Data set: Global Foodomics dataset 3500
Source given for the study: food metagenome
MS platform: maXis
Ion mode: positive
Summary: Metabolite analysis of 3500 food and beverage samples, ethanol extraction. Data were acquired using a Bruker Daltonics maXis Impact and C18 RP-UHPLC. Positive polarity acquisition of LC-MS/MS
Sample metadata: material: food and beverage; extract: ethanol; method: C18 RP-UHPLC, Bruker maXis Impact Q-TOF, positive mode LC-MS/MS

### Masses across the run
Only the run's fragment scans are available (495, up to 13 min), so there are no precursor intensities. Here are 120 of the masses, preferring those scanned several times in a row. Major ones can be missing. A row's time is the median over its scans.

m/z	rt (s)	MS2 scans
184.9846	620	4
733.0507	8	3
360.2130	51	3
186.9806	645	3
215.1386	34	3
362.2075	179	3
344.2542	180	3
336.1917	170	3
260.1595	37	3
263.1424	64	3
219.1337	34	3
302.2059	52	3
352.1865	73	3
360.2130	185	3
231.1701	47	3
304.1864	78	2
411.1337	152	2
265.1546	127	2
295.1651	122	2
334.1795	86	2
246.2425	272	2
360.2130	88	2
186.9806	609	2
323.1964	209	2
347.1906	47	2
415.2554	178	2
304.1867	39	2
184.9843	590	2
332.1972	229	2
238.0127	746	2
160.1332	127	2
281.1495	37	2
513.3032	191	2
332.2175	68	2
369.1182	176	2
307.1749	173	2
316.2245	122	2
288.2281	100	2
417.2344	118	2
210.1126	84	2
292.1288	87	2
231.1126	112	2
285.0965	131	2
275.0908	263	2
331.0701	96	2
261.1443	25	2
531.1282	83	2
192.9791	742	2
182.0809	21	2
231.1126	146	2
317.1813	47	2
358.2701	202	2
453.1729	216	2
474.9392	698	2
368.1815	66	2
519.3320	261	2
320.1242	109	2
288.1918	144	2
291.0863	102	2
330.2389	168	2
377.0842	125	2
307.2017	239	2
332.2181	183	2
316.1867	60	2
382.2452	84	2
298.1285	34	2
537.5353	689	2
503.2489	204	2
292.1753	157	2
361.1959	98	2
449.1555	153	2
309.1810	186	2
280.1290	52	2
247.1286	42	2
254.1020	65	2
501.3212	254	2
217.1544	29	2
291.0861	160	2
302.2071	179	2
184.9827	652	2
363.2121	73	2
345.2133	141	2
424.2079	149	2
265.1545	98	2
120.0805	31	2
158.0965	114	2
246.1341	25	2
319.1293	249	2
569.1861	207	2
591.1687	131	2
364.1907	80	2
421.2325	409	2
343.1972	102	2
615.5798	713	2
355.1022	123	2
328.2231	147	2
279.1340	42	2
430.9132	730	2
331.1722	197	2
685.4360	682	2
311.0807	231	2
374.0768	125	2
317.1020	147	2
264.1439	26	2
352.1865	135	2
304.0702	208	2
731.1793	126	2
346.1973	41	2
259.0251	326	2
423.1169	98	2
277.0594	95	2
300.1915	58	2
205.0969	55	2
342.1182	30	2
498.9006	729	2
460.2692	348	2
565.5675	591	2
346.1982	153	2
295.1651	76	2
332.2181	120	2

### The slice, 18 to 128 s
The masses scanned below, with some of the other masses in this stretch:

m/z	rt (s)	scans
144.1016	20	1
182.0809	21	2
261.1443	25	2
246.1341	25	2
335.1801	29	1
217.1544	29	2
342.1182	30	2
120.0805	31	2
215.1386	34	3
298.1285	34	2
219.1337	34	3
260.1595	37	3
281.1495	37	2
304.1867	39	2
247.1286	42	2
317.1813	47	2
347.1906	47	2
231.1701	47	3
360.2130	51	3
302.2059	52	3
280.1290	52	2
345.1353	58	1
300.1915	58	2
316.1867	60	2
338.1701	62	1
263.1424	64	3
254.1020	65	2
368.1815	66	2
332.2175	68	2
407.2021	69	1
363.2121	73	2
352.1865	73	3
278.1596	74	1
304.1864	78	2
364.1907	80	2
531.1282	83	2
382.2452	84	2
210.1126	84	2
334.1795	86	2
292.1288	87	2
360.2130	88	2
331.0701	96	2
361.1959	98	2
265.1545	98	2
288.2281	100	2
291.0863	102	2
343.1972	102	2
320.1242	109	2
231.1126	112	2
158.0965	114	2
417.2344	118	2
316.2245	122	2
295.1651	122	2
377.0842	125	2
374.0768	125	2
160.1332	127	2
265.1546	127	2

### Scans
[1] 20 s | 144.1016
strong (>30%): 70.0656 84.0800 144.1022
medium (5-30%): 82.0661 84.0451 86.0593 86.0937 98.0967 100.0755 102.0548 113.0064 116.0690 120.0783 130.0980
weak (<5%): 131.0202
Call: Ion formula C7H14NO2+; adduct and structure open. Confidence 0.98.
Annotated peaks: 144.1022 = C7H14NO2+ (precursor); 102.0548 = C4H8NO2+ (loss of C3H6); 100.0755 = C5H10NO+ (loss of C2H4O); 98.0967 = C6H12N+ (loss of CH2O2); 86.0593 = C4H8NO+ (loss of C3H6O); 84.0800 = C5H10N+ (loss of C2H4O2); 84.0451 = C4H6NO+ (loss of C3H8O); 70.0656 = C4H8N+ (loss of C3H6O2)

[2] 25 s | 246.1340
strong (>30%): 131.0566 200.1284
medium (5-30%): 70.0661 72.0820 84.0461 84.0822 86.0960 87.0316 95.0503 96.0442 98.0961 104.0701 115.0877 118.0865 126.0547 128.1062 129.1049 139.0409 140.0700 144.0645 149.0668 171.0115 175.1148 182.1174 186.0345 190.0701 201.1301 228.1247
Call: Ion formula C11H20NO5+; adduct and structure open. Confidence 0.99.
Annotated peaks: 200.1284 = C10H18NO3+ (loss of CH2O2); 190.0701 = C7H12NO5+ (loss of C4H8); 182.1174 = C10H16NO2+ (loss of CH2O2 + H2O); 144.0645 = C6H10NO3+ (loss of C5H10O2); 140.0700 = C7H10NO2+ (loss of C4H10O3); 128.1062 = C7H14NO+ (loss of C4H6O4); 126.0547 = C6H8NO2+ (loss of C5H12O3); 118.0865 = C5H12NO2+ (loss of C6H8O3); 104.0701 = C4H10NO2+ (loss of C7H10O3); 98.0961 = C6H12N+ (loss of C5H8O5); 96.0442 = C5H6NO+ (loss of C6H14O4); 86.0960 = C5H12N+ (loss of C6H8O5)
Chance of each structure for C11H19NO5 [M+H]+: 0.11 CC(C)CC(C(=O)O)N1CC(O)CC1C(=O)O; 0.89 not listed

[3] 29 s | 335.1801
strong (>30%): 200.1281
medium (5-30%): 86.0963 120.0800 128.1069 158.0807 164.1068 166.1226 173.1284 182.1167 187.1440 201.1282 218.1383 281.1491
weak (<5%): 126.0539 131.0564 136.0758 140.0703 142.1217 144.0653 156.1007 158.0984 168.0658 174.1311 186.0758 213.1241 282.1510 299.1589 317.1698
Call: Neutral losses: 3 H2O to 281.1491, C6H10O5 to 173.1284. Tentative formulas, best first: C14H27N2O7+, score 0.73. Top candidate: [M+H]+ of C14H26N2O7. Under C14H27N2O7+: fragment formulas: 281.1491 C14H21N2O4+, 218.1383 C10H20NO4+, 200.1281 C10H18NO3+, 187.1440 C9H19N2O2+, 182.1167 C10H16NO2+, 173.1284 C8H17N2O2+, 166.1226 C10H16NO+, 164.1068 C10H14NO+, 158.0807 C7H12NO3+, 144.0653 C6H10NO3+, 128.1069 C7H14NO+, 120.0800 C8H10N+, 86.0963 C5H12N+.

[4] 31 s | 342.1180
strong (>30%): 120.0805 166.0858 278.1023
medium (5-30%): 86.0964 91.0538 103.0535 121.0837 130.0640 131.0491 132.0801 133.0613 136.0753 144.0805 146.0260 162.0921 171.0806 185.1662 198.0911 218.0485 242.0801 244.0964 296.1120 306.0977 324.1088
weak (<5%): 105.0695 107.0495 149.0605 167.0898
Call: Likely formula C15H19NO8 ([M+H]+, ion C15H20NO8+). Confidence 0.98.
Annotated peaks: 306.0977 = C15H16NO6+ (loss of 2 H2O); 296.1120 = C14H18NO6+ (loss of CH2O2); 278.1023 = C14H16NO5+ (loss of CH2O2 + H2O); 244.0964 = C14H14NO3+; 242.0801 = C14H12NO3+; 198.0911 = C13H12NO+; 171.0806 = C12H11O+ (loss of C3H9NO7); 166.0858 = C9H12NO2+ (loss of C6H8O6); 144.0805 = C10H10N+ (loss of C5H10O8); 136.0753 = C8H10NO+; 132.0801 = C9H10N+; 131.0491 = C9H7O+; 130.0640 = C9H8N+; 120.0805 = C8H10N+; 107.0495 = C7H7O+; 105.0695 = C8H9+; 103.0535 = C8H7+; 91.0538 = C7H7+; 86.0964 = C5H12N+
Chance of each structure for C15H19NO8 [M+H]+: 0.13 O=C(O)C(Cc1ccccc1)NCC(=O)C(O)C(O)C(O)C(=O)O; 0.11 O=C(O)C(Cc1ccccc1)NC(=O)C1OC(O)C(O)C(O)C1O (in silico); 0.76 not listed

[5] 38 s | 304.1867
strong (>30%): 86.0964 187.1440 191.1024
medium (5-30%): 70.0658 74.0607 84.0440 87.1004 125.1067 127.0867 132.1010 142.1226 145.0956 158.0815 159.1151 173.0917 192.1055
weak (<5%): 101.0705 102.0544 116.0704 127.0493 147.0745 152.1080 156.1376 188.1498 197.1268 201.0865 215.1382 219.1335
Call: Likely formula C13H25N3O5 ([M+H]+, ion C13H26N3O5+). Confidence 0.96. Likely class: Polypeptides.
Annotated peaks: 215.1382 = C10H19N2O3+ (loss of C3H7NO2); 201.0865 = C8H13N2O4+ (loss of C5H13NO); 191.1024 = C7H15N2O4+ (loss of C6H11NO); 187.1440 = C9H19N2O2+ (loss of C4H7NO3); 173.0917 = C7H13N2O3+ (loss of C6H13NO2); 158.0815 = C7H12NO3+ (loss of C6H14N2O2); 156.1376 = C9H18NO+ (loss of C4H8N2O4); 142.1226 = C8H16NO+ (loss of C5H10N2O4); 132.1010 = C6H14NO2+ (loss of C7H12N2O3); 127.0867 = C6H11N2O+ (loss of C7H15NO4); 125.1067 = C7H13N2+ (loss of C6H13NO5); 116.0704 = C5H10NO2+ (loss of C8H16N2O3); 102.0544 = C4H8NO2+; 86.0964 = C5H12N+; 84.0440 = C4H6NO+; 74.0607 = C3H8NO+; 70.0658 = C4H8N+
Chance of each structure for C13H25N3O5 [M+H]+: 0.45 Ile-Thr-Ala, CCC(C)C(N)C(=O)NC(C(=O)NC(C)C(=O)O)C(C)O; 0.06 Leu-Thr-Ala, CC(C)CC(N)C(=O)NC(C(=O)NC(C)C(=O)O)C(C)O; 0.49 not listed

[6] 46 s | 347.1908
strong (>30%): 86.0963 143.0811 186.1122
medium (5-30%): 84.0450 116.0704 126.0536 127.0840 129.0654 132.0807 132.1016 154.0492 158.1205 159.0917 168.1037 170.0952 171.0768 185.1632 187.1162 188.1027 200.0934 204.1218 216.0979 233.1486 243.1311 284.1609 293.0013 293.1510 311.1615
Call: By mass alone: 159.0917 C10H11N2+, 154.0492 C7H8NO3+, 143.0811 C6H11N2O2+, 132.1016 C6H14NO2+, 132.0807 C9H10N+, 129.0654 C5H9N2O2+, 116.0704 C5H10NO2+, 86.0963 C5H12N+.

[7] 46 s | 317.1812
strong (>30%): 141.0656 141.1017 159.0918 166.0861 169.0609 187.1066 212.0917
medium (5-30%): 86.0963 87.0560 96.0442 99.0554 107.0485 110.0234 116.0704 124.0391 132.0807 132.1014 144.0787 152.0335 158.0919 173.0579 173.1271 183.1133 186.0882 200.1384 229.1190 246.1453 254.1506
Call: Likely formula C13H24N4O5 ([M+H]+, ion C13H25N4O5+). Confidence 0.91.
Annotated peaks: 246.1453 = C10H20N3O4+ (loss of C3H5NO); 212.0917 = C10H14NO4+ (loss of C3H11N3O); 200.1384 = C9H18N3O2+ (loss of C4H7NO3); 187.1066 = C8H15N2O3+ (loss of C5H10N2O2); 183.1133 = C9H15N2O2+ (loss of C4H10N2O3); 173.0579 = C9H7N3O+•; 169.0609 = C7H9N2O3+ (loss of C6H16N2O2); 166.0861 = C9H12NO2+ (loss of C4H13N3O3); 159.0918 = C10H11N2+; 158.0919 = C6H12N3O2+ (loss of C7H13NO3); 152.0335 = C7H6NO3+; 141.1017 = C7H13N2O+ (loss of C6H12N2O4); 141.0656 = C6H9N2O2+ (loss of C7H16N2O3); 132.1014 = C6H14NO2+ (loss of C7H11N3O3); 132.0807 = C9H10N+; 124.0391 = C6H6NO2+ (loss of C7H19N3O3); 116.0704 = C5H10NO2+; 110.0234 = C5H4NO2+; 107.0485 = C7H7O+; 99.0554 = C4H7N2O+; 96.0442 = C5H6NO+; 87.0560 = C3H7N2O+; 86.0963 = C5H12N+
Chance of each structure for C13H24N4O5 [M+H]+: 0.10 Ala-Asn-Ile, CCC(C)C(NC(=O)C(CC(N)=O)NC(=O)C(C)N)C(=O)O; 0.04 Ala-Asn-Leu, CC(C)CC(NC(=O)C(CC(N)=O)NC(=O)C(C)N)C(=O)O; 0.86 not listed

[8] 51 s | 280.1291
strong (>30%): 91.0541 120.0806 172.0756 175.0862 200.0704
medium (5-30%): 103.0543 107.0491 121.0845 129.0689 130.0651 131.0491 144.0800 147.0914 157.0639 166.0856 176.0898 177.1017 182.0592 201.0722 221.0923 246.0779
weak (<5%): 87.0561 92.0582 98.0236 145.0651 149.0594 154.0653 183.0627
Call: C13H17N3O4, [M+H]+: asparaginyl-phenylalanine or an isomer (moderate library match). NC(=O)CC(N)C(=O)NC(Cc1ccccc1)C(=O)O.
Annotated peaks: 221.0923 = C11H13N2O3+ (loss of C2H5NO); 200.0704 = C12H10NO2+; 182.0592 = C12H8NO+; 177.1017 = C10H13N2O+ (loss of C3H5NO3); 175.0862 = C10H11N2O+ (loss of C3H7NO3); 172.0756 = C11H10NO+ (loss of C2H8N2O3); 166.0856 = C9H12NO2+ (loss of C4H6N2O2); 157.0639 = C11H9O+ (loss of C2H9N3O3); 149.0594 = C9H9O2+ (loss of C4H9N3O2); 147.0914 = C9H11N2+ (loss of C4H7NO4); 131.0491 = C9H7O+ (loss of C4H11N3O3); 130.0651 = C9H8N+ (loss of C4H10N2O4); 120.0806 = C8H10N+ (loss of C5H8N2O4); 107.0491 = C7H7O+ (loss of C6H11N3O3); 103.0543 = C8H7+ (loss of C5H11N3O4); 91.0541 = C7H7+ (loss of C6H11N3O4); 87.0561 = C3H7N2O+ (loss of C10H11NO3)

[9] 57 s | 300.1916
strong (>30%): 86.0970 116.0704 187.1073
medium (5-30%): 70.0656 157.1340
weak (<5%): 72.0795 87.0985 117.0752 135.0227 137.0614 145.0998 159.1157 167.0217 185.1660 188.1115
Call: Likely formula C14H25N3O4 ([M+H]+, ion C14H26N3O4+). Confidence 0.95. Likely class: Carboxylic acids and derivatives.
Annotated peaks: 187.1073 = C8H15N2O3+ (loss of C6H11NO); 157.1340 = C8H17N2O+ (loss of C6H9NO3); 116.0704 = C5H10NO2+ (loss of C9H16N2O2); 86.0970 = C5H12N+; 70.0656 = C4H8N+
Chance of each structure for C14H25N3O4 [M+H]+: 0.50 Ala-Ile-Pro, CCC(C)C(NC(=O)C(C)N)C(=O)N1CCCC1C(=O)O; 0.04 Ala-Leu-Pro, CC(C)CC(NC(=O)C(C)N)C(=O)N1CCCC1C(=O)O; 0.03 Leu-Ala-Pro, CC(C)CC(N)C(=O)NC(C)C(=O)N1CCCC1C(=O)O; 0.43 not listed

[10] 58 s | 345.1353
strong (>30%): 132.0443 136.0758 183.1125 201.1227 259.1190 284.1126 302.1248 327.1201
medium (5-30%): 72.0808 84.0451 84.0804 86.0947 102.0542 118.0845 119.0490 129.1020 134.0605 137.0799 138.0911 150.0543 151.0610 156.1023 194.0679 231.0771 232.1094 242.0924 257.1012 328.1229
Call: Likely metal adduct ion. Confidence 0.54.

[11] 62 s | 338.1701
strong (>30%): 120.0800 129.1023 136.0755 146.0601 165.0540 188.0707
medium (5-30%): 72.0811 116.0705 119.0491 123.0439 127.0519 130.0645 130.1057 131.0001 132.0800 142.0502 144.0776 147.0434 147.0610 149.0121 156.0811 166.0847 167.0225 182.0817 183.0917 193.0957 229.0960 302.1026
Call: Ion formula probably C16H24N3O5+. The call may need more than this one scan. Confidence 0.58.
Annotated peaks: 229.0960 = C13H13N2O2+; 188.0707 = C11H10NO2+ (loss of C5H14N2O3); 183.0917 = C12H11N2+; 182.0817 = C9H12NO3+ (loss of C7H12N2O2); 165.0540 = C9H9O3+ (loss of C7H15N3O2); 156.0811 = C11H10N+ (loss of C5H14N2O5); 147.0434 = C9H7O2+ (loss of C7H17N3O3); 146.0601 = C9H8NO+ (loss of C7H16N2O4); 142.0502 = C6H8NO3+ (loss of C10H16N2O2); 136.0755 = C8H10NO+; 132.0800 = C9H10N+; 130.0645 = C9H8N+; 129.1023 = C6H13N2O+; 123.0439 = C7H7O2+; 120.0800 = C8H10N+; 119.0491 = C8H7O+; 116.0705 = C5H10NO2+; 72.0811 = C4H10N+
Chance of each structure for C16H23N3O5 [M+H]+: 0.21 Val-Gly-Tyr, CC(C)C(N)C(=O)NCC(=O)NC(Cc1ccc(O)cc1)C(=O)O; 0.79 not listed

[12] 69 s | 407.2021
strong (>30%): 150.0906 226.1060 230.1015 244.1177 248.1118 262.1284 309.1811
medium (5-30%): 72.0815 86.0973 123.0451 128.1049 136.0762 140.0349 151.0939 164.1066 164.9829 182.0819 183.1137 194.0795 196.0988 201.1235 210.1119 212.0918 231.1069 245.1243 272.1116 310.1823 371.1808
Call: Likely formula C17H30N2O9 ([M+H]+, ion C17H31N2O9+). Confidence 0.96.
Annotated peaks: 371.1808 = C17H27N2O7+ (loss of 2 H2O); 309.1811 = C16H25N2O4+; 272.1116 = C12H18NO6+ (loss of C5H13NO3); 262.1284 = C11H20NO6+ (loss of C6H11NO3); 248.1118 = C10H18NO6+ (loss of C7H13NO3); 244.1177 = C11H18NO5+ (loss of C6H13NO4); 230.1015 = C10H16NO5+ (loss of C7H15NO4); 212.0918 = C10H14NO4+ (loss of C7H17NO5); 210.1119 = C11H16NO3+ (loss of C6H15NO6); 201.1235 = C9H17N2O3+; 196.0988 = C13H12N2+•; 164.1066 = C10H14NO+; 150.0906 = C9H12NO+; 140.0349 = C6H6NO3+; 136.0762 = C8H10NO+; 72.0815 = C4H10N+

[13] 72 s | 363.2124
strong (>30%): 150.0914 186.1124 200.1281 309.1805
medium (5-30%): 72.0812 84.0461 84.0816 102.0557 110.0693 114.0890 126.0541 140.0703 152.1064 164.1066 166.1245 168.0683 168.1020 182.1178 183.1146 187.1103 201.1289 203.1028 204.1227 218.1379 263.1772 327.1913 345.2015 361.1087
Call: Likely formula C16H30N2O7 ([M+H]+, ion C16H31N2O7+). Confidence 0.87.
Annotated peaks: 345.2015 = C16H29N2O6+ (loss of H2O); 327.1913 = C16H27N2O5+ (loss of 2 H2O); 309.1805 = C16H25N2O4+ (loss of 3 H2O); 218.1379 = C10H20NO4+ (loss of C6H11NO3); 204.1227 = C9H18NO4+ (loss of C7H13NO3); 203.1028 = C8H15N2O4+ (loss of C8H16O3); 200.1281 = C10H18NO3+ (loss of C6H13NO4); 186.1124 = C9H16NO3+ (loss of C7H15NO4); 182.1178 = C10H16NO2+ (loss of C6H15NO5); 168.1020 = C9H14NO2+ (loss of C7H17NO5); 164.1066 = C10H14NO+; 152.1064 = C9H14NO+; 150.0914 = C9H12NO+; 140.0703 = C7H10NO2+; 126.0541 = C6H8NO2+; 102.0557 = C4H8NO2+; 84.0816 = C5H10N+; 72.0812 = C4H10N+

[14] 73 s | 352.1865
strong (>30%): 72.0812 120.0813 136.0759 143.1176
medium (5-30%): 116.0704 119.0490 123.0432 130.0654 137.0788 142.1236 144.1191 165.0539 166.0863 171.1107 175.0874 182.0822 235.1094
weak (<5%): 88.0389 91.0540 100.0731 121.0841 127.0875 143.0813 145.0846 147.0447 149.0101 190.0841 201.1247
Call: Likely formula C17H25N3O5 ([M+H]+, ion C17H26N3O5+). Confidence 0.95. Likely class: Polypeptides.
Annotated peaks: 235.1094 = C15H13N3+•; 166.0863 = C9H12NO2+ (loss of C8H14N2O3); 165.0539 = C9H9O3+ (loss of C8H17N3O2); 143.1176 = C7H15N2O+; 136.0759 = C8H10NO+; 130.0654 = C9H8N+; 123.0432 = C7H7O2+; 120.0813 = C8H10N+; 119.0490 = C8H7O+; 116.0704 = C5H10NO2+; 72.0812 = C4H10N+
Chance of each structure for C17H25N3O5 [M+H]+: 0.51 Ala-Val-Tyr, CC(N)C(=O)NC(C(=O)NC(Cc1ccc(O)cc1)C(=O)O)C(C)C; 0.10 Val-Ala-Tyr, CC(NC(=O)C(N)C(C)C)C(=O)NC(Cc1ccc(O)cc1)C(=O)O; 0.08 Gly-Leu-Tyr, CC(C)CC(NC(=O)CN)C(=O)NC(Cc1ccc(O)cc1)C(=O)O; 0.31 not listed

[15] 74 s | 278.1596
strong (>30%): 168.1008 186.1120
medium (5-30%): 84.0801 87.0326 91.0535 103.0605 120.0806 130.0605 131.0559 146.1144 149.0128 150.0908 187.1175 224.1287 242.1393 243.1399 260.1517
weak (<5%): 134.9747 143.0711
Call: Likely formula C12H23NO6 ([M+H]+, ion C12H24NO6+). Confidence 0.97.
Annotated peaks: 242.1393 = C12H20NO4+ (loss of 2 H2O); 186.1120 = C9H16NO3+ (loss of C3H8O3); 168.1008 = C9H14NO2+; 150.0908 = C9H12NO+; 120.0806 = C8H10N+; 91.0535 = C7H7+; 84.0801 = C5H10N+ (loss of C7H14O6)

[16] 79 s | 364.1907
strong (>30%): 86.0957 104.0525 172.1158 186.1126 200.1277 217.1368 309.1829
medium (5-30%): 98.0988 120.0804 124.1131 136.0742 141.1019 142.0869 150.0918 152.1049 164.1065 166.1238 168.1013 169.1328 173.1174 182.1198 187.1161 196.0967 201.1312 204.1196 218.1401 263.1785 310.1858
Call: Likely formula C15H29N3O5S ([M+H]+, ion C15H30N3O5S+). This scan alone may not settle the call. Confidence 0.90.
Annotated peaks: 309.1829 = C13H29N2O4S+ (loss of C2HNO); 263.1785 = C12H27N2O2S+ (loss of C3H3NO3); 217.1368 = C10H21N2OS+ (loss of C5H9NO4); 200.1277 = C10H18NO3+ (loss of C5H12N2O2S); 196.0967 = C10H14NO3+; 186.1126 = C9H16NO3+ (loss of C6H14N2O2S); 172.1158 = C9H18NS+ (loss of C6H12N2O5); 169.1328 = C9H17N2O+ (loss of C6H13NO4S); 168.1013 = C9H14NO2+ (loss of C6H16N2O3S); 164.1065 = C10H14NO+; 150.0918 = C9H12NO+; 142.0869 = C7H12NO2+; 141.1019 = C7H13N2O+; 120.0804 = C8H10N+; 104.0525 = C4H10NS+; 86.0957 = C5H12N+
Chance of each structure for C15H29N3O5S [M+H]+: 0.06 Leu-Met-Thr, CSCCC(NC(=O)C(N)CC(C)C)C(=O)NC(C(=O)O)C(C)O; 0.04 Ile-Met-Thr, CCC(C)C(N)C(=O)NC(CCSC)C(=O)NC(C(=O)O)C(C)O; 0.90 not listed

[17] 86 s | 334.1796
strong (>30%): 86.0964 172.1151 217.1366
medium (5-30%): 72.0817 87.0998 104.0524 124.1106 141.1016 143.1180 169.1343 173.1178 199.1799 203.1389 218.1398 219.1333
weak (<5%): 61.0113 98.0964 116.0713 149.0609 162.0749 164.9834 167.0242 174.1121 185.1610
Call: Likely formula C14H27N3O4S ([M+H]+, ion C14H28N3O4S+). Confidence 0.99.
Annotated peaks: 219.1333 = C9H19N2O4+ (loss of C5H9NS); 217.1366 = C10H21N2OS+ (loss of C4H7NO3); 203.1389 = C9H19N2O3+ (loss of C5H9NOS); 199.1799 = C11H23N2O+ (loss of C3H5NO3S); 172.1151 = C9H18NS+ (loss of C5H10N2O4); 143.1180 = C7H15N2O+ (loss of C7H13NO3S); 141.1016 = C7H13N2O+ (loss of C7H15NO3S); 104.0524 = C4H10NS+; 86.0964 = C5H12N+
Chance of each structure for C14H27N3O4S [M+H]+: 0.08 Met-Leu-Ala, CSCCC(N)C(=O)NC(CC(C)C)C(=O)NC(C)C(=O)O; 0.05 Met-Ile-Ala, CCC(C)C(NC(=O)C(N)CCSC)C(=O)NC(C)C(=O)O; 0.87 not listed

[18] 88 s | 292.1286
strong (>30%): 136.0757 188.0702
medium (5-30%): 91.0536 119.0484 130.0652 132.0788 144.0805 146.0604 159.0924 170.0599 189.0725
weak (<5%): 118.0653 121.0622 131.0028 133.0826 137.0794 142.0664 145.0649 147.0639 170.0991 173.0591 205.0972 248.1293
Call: Ion formula C14H18N3O4+; adduct and structure open. Confidence 0.99.
Annotated peaks: 205.0972 = C11H13N2O2+ (loss of C3H5NO2); 188.0702 = C11H10NO2+ (loss of C3H8N2O2); 173.0591 = C11H9O2+ (loss of C3H9N3O2); 170.0599 = C11H8NO+ (loss of C3H10N2O3); 159.0924 = C10H11N2+ (loss of C4H7NO4); 146.0604 = C9H8NO+ (loss of C5H10N2O3); 144.0805 = C10H10N+ (loss of C4H8N2O4); 136.0757 = C8H10NO+ (loss of C6H8N2O3); 130.0652 = C9H8N+ (loss of C5H10N2O4); 119.0484 = C8H7O+ (loss of C6H11N3O3); 118.0653 = C8H8N+ (loss of C6H10N2O4); 91.0536 = C7H7+

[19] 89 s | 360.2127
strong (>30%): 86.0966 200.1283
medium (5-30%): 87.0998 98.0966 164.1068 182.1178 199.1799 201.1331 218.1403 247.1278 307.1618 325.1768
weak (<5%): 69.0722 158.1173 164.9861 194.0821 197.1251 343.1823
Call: Ion formula probably C16H30N3O6+. Confidence 0.66.
Annotated peaks: 247.1278 = C10H19N2O5+ (loss of C6H11NO); 218.1403 = C13H18N2O+•; 200.1283 = C10H18NO3+ (loss of C6H12N2O3); 199.1799 = C11H23N2O+ (loss of C5H7NO5); 182.1178 = C10H16NO2+ (loss of C6H14N2O4); 164.1068 = C10H14NO+ (loss of C6H16N2O5); 98.0966 = C6H12N+; 86.0966 = C5H12N+

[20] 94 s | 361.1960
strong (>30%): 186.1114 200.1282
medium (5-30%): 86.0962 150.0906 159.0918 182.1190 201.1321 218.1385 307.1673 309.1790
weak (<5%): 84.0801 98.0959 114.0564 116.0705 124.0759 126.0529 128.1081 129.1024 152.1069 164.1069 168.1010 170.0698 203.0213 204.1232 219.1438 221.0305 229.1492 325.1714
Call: Ion formula C16H29N2O7+; adduct and structure open. Confidence 0.93.
Annotated peaks: 218.1385 = C10H20NO4+ (loss of C6H9NO3); 204.1232 = C9H18NO4+ (loss of C7H11NO3); 200.1282 = C10H18NO3+ (loss of C6H11NO4); 186.1114 = C9H16NO3+ (loss of C7H13NO4); 164.1069 = C10H14NO+ (loss of C6H15NO6); 159.0918 = C10H11N2+; 150.0906 = C9H12NO+; 86.0962 = C5H12N+

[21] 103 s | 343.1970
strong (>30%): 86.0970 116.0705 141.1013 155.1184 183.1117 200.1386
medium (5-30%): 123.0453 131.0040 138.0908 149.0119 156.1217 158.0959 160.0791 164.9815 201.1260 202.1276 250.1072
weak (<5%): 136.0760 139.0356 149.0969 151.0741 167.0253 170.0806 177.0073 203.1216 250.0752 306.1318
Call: Likely formula C15H26N4O5 ([M+H]+, ion C15H27N4O5+). Confidence 0.94. Likely class: Carboxylic acids and derivatives.
Annotated peaks: 250.1072 = C13H16NO4+; 200.1386 = C9H18N3O2+ (loss of C6H9NO3); 183.1117 = C9H15N2O2+ (loss of C6H12N2O3); 158.0959 = C11H12N+; 155.1184 = C8H15N2O+ (loss of C7H12N2O4); 141.1013 = C7H13N2O+; 139.0356 = C2H7N2O5+; 138.0908 = C8H12NO+; 136.0760 = C8H10NO+; 116.0705 = C5H10NO2+; 86.0970 = C5H12N+
Chance of each structure for C15H26N4O5 [M+H]+: 0.15 Asn-Ile-Pro, CCC(C)C(NC(=O)C(N)CC(N)=O)C(=O)N1CCCC1C(=O)O; 0.03 Asn-Leu-Pro, CC(C)CC(NC(=O)C(N)CC(N)=O)C(=O)N1CCCC1C(=O)O; 0.82 not listed

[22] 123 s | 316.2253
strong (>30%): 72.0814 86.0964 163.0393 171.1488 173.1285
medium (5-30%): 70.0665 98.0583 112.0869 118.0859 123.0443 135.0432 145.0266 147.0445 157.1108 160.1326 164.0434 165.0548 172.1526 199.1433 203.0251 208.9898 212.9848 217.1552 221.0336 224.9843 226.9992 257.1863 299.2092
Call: By mass alone: 160.1326 C8H18NO2+, 123.0443 C7H7O2+, 118.0859 C5H12NO2+, 112.0869 C5H10N3+, 86.0964 C5H12N+.

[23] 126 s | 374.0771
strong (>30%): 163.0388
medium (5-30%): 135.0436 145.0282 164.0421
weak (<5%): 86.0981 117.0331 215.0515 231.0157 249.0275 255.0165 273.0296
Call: Level 4: C15H14F3N3O3S | [M+H]+.
Annotated peaks: 135.0436 = C8H7O2+

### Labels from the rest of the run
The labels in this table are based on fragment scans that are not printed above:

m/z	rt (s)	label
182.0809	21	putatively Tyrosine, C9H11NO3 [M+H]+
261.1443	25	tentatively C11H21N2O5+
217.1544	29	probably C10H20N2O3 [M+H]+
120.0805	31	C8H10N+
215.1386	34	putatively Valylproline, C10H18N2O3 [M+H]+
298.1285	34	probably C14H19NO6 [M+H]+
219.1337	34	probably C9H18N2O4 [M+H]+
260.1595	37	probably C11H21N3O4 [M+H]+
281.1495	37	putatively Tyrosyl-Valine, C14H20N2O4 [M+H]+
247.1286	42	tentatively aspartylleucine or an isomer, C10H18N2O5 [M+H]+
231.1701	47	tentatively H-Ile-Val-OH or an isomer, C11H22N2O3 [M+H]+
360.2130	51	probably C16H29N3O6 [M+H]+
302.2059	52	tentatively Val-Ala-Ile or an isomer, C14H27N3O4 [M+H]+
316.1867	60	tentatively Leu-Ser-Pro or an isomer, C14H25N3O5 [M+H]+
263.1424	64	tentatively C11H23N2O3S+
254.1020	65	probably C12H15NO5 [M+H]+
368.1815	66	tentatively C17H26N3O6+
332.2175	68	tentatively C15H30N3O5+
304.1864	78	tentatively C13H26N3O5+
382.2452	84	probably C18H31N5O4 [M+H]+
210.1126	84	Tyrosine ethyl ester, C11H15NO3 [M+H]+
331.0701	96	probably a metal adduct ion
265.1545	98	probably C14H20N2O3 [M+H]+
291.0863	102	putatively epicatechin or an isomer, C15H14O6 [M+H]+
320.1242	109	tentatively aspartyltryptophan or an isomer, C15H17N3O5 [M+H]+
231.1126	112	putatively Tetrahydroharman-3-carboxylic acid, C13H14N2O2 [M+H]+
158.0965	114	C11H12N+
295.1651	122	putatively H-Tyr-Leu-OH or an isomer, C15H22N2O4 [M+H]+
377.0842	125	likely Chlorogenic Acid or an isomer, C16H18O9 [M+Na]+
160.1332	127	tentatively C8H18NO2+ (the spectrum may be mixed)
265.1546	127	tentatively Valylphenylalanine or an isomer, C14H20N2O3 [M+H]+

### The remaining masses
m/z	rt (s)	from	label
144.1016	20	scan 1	C7H14NO2+
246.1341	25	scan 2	C11H20NO5+
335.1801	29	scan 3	unlabelled
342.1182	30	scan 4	probably C15H19NO8 [M+H]+
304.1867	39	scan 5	probably C13H25N3O5 [M+H]+
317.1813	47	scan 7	probably C13H24N4O5 [M+H]+
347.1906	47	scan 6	unlabelled
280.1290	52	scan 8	tentatively asparaginyl-phenylalanine or an isomer, C13H17N3O4 [M+H]+
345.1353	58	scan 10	probably a metal adduct ion
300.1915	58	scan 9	probably C14H25N3O4 [M+H]+
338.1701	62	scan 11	tentatively C16H24N3O5+
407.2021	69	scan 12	probably C17H30N2O9 [M+H]+
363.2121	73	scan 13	probably C16H30N2O7 [M+H]+
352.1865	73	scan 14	probably C17H25N3O5 [M+H]+
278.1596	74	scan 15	probably C12H23NO6 [M+H]+
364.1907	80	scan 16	probably C15H29N3O5S [M+H]+
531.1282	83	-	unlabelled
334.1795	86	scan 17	probably C14H27N3O4S [M+H]+
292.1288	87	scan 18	C14H18N3O4+
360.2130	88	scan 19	tentatively C16H30N3O6+
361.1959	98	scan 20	C16H29N2O7+
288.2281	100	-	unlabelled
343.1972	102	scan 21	probably C15H26N4O5 [M+H]+
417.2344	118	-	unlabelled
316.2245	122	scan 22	unlabelled
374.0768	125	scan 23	probably C15H14F3N3O3S [M+H]+